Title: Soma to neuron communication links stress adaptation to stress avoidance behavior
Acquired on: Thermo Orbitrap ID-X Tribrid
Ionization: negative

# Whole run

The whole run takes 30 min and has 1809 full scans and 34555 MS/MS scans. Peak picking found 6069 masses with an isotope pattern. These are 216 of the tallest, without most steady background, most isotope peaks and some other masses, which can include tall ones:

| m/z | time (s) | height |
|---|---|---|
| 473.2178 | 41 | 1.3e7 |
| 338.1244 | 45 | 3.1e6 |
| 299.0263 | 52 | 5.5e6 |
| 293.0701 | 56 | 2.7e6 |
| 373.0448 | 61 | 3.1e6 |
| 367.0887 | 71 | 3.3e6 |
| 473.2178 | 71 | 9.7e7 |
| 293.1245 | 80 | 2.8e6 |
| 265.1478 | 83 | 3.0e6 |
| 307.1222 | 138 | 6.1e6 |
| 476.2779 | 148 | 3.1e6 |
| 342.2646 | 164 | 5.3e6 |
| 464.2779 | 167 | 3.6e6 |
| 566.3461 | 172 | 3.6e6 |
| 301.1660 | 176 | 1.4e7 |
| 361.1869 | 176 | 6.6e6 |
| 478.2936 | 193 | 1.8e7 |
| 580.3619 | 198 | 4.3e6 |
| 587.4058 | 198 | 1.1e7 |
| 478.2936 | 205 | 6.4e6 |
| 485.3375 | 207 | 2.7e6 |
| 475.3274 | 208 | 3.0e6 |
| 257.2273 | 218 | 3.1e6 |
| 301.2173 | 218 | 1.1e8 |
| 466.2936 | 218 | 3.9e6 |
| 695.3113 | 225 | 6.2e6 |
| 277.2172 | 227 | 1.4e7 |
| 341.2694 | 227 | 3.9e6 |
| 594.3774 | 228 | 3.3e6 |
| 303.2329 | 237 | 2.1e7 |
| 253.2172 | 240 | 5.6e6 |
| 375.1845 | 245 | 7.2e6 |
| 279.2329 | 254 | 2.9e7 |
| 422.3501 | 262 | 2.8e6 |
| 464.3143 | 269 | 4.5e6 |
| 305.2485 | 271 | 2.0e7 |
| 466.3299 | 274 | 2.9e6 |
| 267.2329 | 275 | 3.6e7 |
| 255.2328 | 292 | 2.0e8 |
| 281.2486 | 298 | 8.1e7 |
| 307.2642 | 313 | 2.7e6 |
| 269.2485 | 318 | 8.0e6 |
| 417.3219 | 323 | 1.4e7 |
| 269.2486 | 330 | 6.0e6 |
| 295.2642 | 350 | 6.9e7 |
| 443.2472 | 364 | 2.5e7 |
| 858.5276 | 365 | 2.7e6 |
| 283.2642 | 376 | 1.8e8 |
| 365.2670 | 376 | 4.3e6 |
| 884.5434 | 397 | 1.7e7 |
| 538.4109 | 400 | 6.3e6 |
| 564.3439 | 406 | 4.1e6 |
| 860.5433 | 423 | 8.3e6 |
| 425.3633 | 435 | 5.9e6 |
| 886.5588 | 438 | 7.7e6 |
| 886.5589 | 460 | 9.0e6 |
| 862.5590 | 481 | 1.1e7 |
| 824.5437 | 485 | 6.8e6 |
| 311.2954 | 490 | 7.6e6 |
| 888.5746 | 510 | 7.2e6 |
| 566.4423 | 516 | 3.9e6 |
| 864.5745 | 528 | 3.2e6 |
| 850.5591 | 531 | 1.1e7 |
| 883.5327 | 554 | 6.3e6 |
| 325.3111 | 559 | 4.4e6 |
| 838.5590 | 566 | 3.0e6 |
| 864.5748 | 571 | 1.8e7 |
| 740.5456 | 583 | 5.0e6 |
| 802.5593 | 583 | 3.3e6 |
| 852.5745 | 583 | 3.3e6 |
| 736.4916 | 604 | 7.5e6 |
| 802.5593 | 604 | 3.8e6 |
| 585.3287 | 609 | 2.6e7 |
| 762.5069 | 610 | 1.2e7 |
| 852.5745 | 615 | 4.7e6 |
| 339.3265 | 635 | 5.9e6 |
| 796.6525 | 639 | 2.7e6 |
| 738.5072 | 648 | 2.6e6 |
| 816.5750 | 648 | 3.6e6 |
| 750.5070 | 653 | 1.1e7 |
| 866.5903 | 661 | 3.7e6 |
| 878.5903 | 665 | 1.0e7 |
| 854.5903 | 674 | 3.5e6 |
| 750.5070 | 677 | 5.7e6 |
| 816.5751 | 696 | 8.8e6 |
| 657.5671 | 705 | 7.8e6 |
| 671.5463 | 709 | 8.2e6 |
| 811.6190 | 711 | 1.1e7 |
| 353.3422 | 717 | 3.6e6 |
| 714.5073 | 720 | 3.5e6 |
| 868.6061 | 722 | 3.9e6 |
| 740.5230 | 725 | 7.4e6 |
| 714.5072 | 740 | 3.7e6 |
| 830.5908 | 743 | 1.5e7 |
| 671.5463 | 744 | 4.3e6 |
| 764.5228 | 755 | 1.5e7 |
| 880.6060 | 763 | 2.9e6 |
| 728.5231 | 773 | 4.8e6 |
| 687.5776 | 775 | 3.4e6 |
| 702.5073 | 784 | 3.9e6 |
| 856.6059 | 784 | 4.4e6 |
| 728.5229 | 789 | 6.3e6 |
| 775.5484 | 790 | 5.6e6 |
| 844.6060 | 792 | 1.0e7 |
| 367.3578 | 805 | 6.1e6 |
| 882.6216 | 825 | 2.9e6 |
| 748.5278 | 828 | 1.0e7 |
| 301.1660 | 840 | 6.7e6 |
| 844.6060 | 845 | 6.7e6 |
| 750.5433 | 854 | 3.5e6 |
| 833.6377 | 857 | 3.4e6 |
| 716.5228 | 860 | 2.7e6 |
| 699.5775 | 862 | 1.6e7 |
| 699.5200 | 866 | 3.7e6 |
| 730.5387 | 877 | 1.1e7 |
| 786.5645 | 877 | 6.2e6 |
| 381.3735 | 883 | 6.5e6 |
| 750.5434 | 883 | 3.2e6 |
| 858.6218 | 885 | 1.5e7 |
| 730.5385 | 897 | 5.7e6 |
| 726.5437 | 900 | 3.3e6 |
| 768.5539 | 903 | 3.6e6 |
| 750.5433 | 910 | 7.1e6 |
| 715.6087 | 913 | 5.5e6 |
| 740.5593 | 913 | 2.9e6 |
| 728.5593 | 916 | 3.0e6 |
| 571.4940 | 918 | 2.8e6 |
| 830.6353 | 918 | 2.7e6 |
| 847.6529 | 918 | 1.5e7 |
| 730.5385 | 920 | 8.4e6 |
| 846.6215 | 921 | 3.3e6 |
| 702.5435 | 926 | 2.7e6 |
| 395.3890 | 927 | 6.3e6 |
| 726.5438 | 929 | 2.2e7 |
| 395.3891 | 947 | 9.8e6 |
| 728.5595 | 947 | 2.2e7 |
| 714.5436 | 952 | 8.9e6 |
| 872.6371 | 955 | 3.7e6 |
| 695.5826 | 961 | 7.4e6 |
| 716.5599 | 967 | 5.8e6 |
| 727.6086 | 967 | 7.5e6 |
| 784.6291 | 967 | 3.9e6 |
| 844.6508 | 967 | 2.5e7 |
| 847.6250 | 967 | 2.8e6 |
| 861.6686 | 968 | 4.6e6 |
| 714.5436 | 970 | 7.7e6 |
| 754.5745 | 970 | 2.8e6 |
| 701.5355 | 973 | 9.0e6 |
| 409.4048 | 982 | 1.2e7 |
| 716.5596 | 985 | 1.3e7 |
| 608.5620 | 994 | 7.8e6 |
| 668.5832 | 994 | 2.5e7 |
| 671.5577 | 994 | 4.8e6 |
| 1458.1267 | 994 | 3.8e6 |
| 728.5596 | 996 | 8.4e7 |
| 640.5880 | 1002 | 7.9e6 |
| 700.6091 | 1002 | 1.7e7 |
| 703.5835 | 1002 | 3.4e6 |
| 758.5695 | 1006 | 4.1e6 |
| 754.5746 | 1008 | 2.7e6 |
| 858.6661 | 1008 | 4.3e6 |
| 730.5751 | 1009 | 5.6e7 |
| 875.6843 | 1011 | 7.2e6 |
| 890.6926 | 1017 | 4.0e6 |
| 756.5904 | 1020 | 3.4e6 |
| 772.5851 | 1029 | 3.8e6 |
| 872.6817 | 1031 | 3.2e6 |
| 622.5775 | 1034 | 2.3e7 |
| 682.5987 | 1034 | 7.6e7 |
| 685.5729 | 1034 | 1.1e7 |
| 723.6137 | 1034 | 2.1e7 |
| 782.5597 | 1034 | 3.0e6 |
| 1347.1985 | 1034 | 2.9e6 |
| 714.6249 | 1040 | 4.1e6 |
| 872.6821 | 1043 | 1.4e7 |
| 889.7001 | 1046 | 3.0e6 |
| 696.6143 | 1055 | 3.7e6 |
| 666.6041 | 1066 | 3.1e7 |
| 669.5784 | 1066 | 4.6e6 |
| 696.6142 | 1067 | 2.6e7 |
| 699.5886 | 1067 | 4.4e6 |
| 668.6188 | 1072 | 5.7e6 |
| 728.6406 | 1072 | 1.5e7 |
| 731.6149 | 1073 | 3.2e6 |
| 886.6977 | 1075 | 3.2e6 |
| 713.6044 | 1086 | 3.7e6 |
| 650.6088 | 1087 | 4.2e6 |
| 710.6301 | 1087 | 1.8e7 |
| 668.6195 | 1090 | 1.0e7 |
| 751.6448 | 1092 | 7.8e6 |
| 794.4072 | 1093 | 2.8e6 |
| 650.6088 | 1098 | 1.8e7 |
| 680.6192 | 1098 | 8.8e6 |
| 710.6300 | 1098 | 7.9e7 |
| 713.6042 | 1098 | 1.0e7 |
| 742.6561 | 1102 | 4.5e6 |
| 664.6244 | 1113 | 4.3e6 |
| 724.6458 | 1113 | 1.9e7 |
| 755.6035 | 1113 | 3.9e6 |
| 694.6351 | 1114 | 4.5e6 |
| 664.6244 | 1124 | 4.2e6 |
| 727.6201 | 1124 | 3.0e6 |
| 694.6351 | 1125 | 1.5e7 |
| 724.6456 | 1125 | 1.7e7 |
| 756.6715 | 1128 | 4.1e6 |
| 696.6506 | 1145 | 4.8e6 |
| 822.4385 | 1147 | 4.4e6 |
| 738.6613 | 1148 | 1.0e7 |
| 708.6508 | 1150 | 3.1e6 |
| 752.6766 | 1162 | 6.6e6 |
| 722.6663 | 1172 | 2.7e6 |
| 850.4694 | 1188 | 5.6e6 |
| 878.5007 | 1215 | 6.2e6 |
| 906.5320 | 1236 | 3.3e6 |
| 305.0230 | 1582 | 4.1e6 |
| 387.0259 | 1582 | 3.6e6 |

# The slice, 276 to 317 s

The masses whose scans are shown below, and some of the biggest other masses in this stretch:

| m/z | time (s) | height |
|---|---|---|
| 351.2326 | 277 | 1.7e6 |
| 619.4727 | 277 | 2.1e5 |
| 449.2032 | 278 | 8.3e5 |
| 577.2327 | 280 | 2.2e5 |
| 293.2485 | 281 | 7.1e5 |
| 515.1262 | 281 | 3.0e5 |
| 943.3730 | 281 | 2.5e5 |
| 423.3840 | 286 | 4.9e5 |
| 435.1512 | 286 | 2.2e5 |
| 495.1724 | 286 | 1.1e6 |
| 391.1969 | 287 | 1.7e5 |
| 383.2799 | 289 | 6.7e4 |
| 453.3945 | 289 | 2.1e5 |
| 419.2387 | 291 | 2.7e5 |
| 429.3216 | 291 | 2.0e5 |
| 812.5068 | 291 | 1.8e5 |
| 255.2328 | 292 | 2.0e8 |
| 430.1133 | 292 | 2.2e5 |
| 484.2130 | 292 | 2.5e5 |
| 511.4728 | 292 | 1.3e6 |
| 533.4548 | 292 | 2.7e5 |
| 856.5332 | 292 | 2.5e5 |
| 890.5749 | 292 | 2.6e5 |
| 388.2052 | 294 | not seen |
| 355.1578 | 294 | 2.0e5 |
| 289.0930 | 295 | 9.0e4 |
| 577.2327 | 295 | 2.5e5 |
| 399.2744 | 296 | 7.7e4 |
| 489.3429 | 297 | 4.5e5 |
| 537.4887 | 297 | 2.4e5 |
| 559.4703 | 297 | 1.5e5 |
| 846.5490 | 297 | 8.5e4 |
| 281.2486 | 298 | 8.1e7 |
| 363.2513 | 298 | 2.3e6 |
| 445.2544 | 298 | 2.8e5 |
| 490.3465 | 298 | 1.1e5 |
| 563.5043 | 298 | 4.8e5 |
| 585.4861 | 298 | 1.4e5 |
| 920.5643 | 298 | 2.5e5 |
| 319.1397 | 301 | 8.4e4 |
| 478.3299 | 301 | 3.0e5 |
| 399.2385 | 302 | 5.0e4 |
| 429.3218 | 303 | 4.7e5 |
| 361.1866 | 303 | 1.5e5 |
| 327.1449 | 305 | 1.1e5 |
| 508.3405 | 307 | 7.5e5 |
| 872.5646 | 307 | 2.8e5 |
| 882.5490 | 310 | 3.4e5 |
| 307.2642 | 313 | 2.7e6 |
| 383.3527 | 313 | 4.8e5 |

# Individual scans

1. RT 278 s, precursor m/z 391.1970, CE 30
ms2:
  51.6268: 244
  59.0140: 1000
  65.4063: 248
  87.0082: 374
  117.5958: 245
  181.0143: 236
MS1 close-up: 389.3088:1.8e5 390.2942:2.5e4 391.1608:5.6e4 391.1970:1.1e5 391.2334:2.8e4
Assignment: Best ion formula, uncertain: C18H31O9-. Estimated probability 0.68.
Fragment ions: 181.0143 = C8H5O5-; 87.0082 = C3H3O3-; 59.0140 = C2H3O2-

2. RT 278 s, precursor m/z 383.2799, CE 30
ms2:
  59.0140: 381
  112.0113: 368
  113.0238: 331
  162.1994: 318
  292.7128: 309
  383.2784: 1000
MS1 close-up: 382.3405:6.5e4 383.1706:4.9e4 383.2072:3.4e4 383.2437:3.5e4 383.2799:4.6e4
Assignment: Ion formula C22H39O5-; adduct and structure open. The spectrum may be mixed.

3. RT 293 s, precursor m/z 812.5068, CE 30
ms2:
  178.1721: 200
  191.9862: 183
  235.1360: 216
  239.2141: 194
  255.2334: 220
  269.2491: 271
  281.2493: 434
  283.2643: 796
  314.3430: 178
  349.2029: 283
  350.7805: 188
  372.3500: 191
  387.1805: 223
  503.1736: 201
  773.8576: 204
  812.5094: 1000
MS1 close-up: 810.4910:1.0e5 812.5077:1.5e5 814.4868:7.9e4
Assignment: Best ion formula, uncertain: C43H75NO11P-. A better scan would help confirm this. Estimated probability 0.89.
Fragment ions: 812.5094 = C43H75NO11P- (precursor); 387.1805 = C22H27O6-; 349.2029 = C20H29O5-; 314.3430 = C20H44NO-; 283.2643 = C18H35O2-; 281.2493 = C18H33O2-; 269.2491 = C17H33O2-; 255.2334 = C16H31O2-; 235.1360 = C17H17N-•

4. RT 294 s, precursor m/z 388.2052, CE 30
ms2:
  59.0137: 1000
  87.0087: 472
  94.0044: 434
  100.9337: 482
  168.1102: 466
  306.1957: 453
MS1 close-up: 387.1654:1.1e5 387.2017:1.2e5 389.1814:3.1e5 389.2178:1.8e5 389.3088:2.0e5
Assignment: Ion formula C19H31O8-; adduct and structure open. The selected precursor is its M+1 isotope peak.

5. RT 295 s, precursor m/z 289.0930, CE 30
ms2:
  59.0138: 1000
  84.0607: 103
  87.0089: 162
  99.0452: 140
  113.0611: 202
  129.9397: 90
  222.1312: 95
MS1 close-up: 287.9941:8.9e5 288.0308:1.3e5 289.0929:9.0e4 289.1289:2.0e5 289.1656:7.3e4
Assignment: Best ion formula, uncertain: C12H17O8-. This ion alone may not settle the call. Estimated probability 0.79. The spectrum may be mixed.
Fragment ions: 113.0611 = C6H9O2- (loss of C6H8O6); 99.0452 = C5H7O2- (loss of C7H10O6); 87.0089 = C3H3O3-; 59.0138 = C2H3O2-

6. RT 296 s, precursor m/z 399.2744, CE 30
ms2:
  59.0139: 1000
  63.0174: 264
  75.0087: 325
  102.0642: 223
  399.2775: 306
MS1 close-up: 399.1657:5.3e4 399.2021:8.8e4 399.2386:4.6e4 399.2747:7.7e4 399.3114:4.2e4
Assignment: Best ion formula, uncertain: C22H39O6-. Estimated probability 0.85. The spectrum may be mixed.
Fragment ions: 399.2775 = C22H39O6- (precursor); 75.0087 = C2H3O3-; 59.0139 = C2H3O2-

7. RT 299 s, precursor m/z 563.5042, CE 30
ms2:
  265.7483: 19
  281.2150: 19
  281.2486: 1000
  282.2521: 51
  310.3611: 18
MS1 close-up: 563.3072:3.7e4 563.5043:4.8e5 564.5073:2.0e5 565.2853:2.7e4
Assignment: Ion formula C36H67O4-; adduct and structure open. Estimated probability 0.99.
Fragment ions: 281.2486 = C18H33O2-

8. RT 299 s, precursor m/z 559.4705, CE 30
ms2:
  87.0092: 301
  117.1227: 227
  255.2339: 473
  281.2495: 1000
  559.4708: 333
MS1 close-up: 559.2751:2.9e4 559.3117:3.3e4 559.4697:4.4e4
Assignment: [M+Na-2H]- of C34H66O4; a weak lead is FAHFA 34:0, CCCCCCCCCCCCCCCC(=O)OC(CCCCCCCCC)CCCCCCCC(=O)O or something close to it. This ion alone may not settle the call. Estimated probability 0.65. The spectrum may be mixed.
Fragment ions: 559.4708 = C34H64NaO4- (precursor); 281.2495 = C18H33O2-; 255.2339 = C16H31O2-; 87.0092 = C3H3O3-

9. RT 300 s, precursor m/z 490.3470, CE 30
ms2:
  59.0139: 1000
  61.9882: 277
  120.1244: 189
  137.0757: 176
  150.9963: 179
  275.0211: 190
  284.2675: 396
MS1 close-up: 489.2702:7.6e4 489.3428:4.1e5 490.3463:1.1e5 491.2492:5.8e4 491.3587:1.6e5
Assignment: Best ion formula, uncertain: C26H49O8-. The selected precursor is its M+1 isotope peak.

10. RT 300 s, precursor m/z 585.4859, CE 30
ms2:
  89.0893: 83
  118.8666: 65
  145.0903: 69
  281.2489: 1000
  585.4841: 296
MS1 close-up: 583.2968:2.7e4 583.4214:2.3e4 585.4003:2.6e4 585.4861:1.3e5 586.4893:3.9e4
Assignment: Ion formula C36H66NaO4-; adduct and structure open. This ion alone may not settle the call. Estimated probability 0.97.
Fragment ions: 585.4841 = C36H66NaO4- (precursor); 281.2489 = C18H33O2-

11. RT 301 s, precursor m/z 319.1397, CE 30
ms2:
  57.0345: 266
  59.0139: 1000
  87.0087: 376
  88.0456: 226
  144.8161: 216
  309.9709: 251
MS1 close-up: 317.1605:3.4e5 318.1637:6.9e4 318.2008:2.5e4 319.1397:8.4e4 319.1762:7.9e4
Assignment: Best ion formula, uncertain: C14H23O8-. This ion alone may not settle the call. Estimated probability 0.81.
Fragment ions: 87.0087 = C3H3O3-; 59.0139 = C2H3O2-; 57.0345 = C3H5O-

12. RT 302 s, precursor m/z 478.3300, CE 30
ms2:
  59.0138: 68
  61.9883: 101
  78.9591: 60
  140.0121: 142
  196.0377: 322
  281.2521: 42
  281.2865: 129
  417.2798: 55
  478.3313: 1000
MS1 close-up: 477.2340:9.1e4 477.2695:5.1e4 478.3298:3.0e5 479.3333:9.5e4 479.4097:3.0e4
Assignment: Ion formula C24H49NO6P-; adduct and structure open. Estimated probability 0.99.
Fragment ions: 478.3313 = C24H49NO6P- (precursor); 196.0377 = C5H11NO5P-; 140.0121 = C2H7NO4P-; 78.9591 = O3P-; 59.0138 = C2H3O2-

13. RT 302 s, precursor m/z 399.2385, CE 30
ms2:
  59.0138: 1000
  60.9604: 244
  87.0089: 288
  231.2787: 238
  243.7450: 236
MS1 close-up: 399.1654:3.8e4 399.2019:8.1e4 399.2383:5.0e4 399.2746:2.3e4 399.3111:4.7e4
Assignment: Ion formula C21H35O7-; adduct and structure open. Estimated probability 0.93.
Fragment ions: 87.0089 = C3H3O3-; 59.0138 = C2H3O2-

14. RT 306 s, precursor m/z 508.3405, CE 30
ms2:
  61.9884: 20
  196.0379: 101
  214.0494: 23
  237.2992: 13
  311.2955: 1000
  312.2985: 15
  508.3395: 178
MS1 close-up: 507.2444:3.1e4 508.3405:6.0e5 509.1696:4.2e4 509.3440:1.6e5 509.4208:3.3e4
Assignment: [M-H]- of LPE 20:0, C25H52NO7P (rule-based lipid annotation).
Fragment ions: 508.3395 = C25H51NO7P- (precursor); 311.2955 = C20H39O2- (loss of C5H12NO5P); 196.0379 = C5H11NO5P-

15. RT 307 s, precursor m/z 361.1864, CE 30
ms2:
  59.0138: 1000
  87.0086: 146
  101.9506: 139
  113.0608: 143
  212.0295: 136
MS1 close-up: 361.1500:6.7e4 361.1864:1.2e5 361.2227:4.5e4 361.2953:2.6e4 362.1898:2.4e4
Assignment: Ion formula C17H29O8-; adduct and structure open. Estimated probability 0.94.
Fragment ions: 113.0608 = C6H9O2-; 87.0086 = C3H3O3-; 59.0138 = C2H3O2-

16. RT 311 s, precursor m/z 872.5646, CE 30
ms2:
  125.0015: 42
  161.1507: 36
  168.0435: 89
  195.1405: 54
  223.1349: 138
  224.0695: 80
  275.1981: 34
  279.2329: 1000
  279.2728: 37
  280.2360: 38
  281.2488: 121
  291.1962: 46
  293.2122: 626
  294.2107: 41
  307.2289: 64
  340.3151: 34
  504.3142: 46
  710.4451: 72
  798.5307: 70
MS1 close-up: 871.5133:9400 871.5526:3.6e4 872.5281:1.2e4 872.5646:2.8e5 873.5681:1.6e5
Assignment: Best ion formula, uncertain: C46H83NO12P-. Estimated probability 0.63.
Fragment ions: 798.5307 = C43H77NO10P- (loss of C3H6O2); 293.2122 = C18H29O3-; 291.1962 = C18H27O3-; 281.2488 = C18H33O2-; 279.2329 = C18H31O2-; 224.0695 = C7H15NO5P-; 168.0435 = C4H11NO4P-; 125.0015 = C2H6O4P-

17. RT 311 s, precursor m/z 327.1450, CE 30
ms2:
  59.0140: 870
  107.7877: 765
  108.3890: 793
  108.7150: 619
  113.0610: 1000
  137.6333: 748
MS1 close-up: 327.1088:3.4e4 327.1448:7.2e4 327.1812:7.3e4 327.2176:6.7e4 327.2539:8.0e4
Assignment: Best ion formula, uncertain: C16H23O7-. A better scan would help confirm this. The spectrum may be mixed.

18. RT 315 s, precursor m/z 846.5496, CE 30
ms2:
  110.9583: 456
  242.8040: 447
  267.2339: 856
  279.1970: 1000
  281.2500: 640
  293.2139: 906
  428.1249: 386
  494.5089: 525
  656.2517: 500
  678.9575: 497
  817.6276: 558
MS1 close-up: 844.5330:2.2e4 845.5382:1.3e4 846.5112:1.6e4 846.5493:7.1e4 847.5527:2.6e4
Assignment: Best ion formula, uncertain: C44H81NO12P-.

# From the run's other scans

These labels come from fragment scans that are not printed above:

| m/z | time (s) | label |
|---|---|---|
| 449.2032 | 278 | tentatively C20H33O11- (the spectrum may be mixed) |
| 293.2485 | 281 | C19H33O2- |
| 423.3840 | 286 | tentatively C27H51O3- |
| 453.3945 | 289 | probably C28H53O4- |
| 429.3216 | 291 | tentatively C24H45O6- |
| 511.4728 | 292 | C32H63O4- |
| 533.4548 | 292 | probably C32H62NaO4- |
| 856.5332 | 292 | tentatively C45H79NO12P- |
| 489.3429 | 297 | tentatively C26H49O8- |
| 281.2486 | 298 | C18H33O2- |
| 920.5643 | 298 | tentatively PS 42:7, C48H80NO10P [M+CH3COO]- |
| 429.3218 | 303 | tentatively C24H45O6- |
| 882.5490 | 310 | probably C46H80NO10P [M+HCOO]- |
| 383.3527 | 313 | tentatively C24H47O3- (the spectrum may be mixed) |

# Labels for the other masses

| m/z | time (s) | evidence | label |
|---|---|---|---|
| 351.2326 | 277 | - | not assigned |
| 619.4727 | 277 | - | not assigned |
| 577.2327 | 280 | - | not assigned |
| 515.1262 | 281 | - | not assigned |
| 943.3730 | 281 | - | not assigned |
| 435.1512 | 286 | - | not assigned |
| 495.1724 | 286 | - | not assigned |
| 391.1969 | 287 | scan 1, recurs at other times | tentatively C18H31O9- (perhaps background, or a peak's tail) |
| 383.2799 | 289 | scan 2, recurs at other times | probably C22H39O5- (the spectrum may be mixed) (perhaps background, or a peak's tail) |
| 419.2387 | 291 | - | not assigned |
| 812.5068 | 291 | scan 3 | tentatively C43H75NO11P- |
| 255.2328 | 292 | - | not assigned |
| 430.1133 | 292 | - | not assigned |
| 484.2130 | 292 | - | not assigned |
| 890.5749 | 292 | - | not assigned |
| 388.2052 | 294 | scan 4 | perhaps an isotope peak of C19H31O8- (not in the survey scan, so doubtful) |
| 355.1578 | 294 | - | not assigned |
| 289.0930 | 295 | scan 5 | tentatively C12H17O8- (the spectrum may be mixed) |
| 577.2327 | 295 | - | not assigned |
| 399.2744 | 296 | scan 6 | tentatively C22H39O6- (the spectrum may be mixed) |
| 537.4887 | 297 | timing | probably [M-H]- of the molecule that gives 559.4703 (tentatively FAHFA 34:0 or an isomer) |
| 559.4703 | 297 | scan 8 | tentatively FAHFA 34:0 or an isomer, C34H66O4 [M+Na-2H]- (the spectrum may be mixed) |
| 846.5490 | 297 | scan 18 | tentatively C44H81NO12P- |
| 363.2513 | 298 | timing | probably [M-H+CH3COONa]- of the molecule that gives 281.2486 (C18H34O2) |
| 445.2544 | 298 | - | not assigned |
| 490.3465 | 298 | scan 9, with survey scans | probably an isotope peak of 489.3429 |
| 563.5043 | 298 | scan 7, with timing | probably [2M-H]- of the molecule that gives 281.2486 (C18H34O2) |
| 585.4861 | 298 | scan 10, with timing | probably [2M+Na-2H]- of the molecule that gives 281.2486 (C18H34O2) |
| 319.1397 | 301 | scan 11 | tentatively C14H23O8- |
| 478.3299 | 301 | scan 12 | C24H49NO6P- |
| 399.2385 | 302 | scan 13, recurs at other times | C21H35O7- (perhaps background, or a peak's tail) |
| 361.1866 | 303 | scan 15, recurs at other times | C17H29O8- (perhaps background, or a peak's tail) |
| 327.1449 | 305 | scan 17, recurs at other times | tentatively C16H23O7- (the spectrum may be mixed) (perhaps background, or a peak's tail) |
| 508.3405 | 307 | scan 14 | LPE 20:0, C25H52NO7P [M-H]- |
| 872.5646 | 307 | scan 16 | tentatively C46H83NO12P- |
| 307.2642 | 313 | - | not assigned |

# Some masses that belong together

- At 297 s, 2 masses probably come from one molecule, tentatively FAHFA 34:0 or an isomer (C34H66O4): 559.4703 [M+Na-2H]- and 537.4887 [M-H]-.
- At 298 s, 4 masses probably come from one molecule, C18H34O2: 281.2486 [M-H]-, 363.2513 [M-H+CH3COONa]-, 563.5043 [2M-H]- and 585.4861 [2M+Na-2H]-.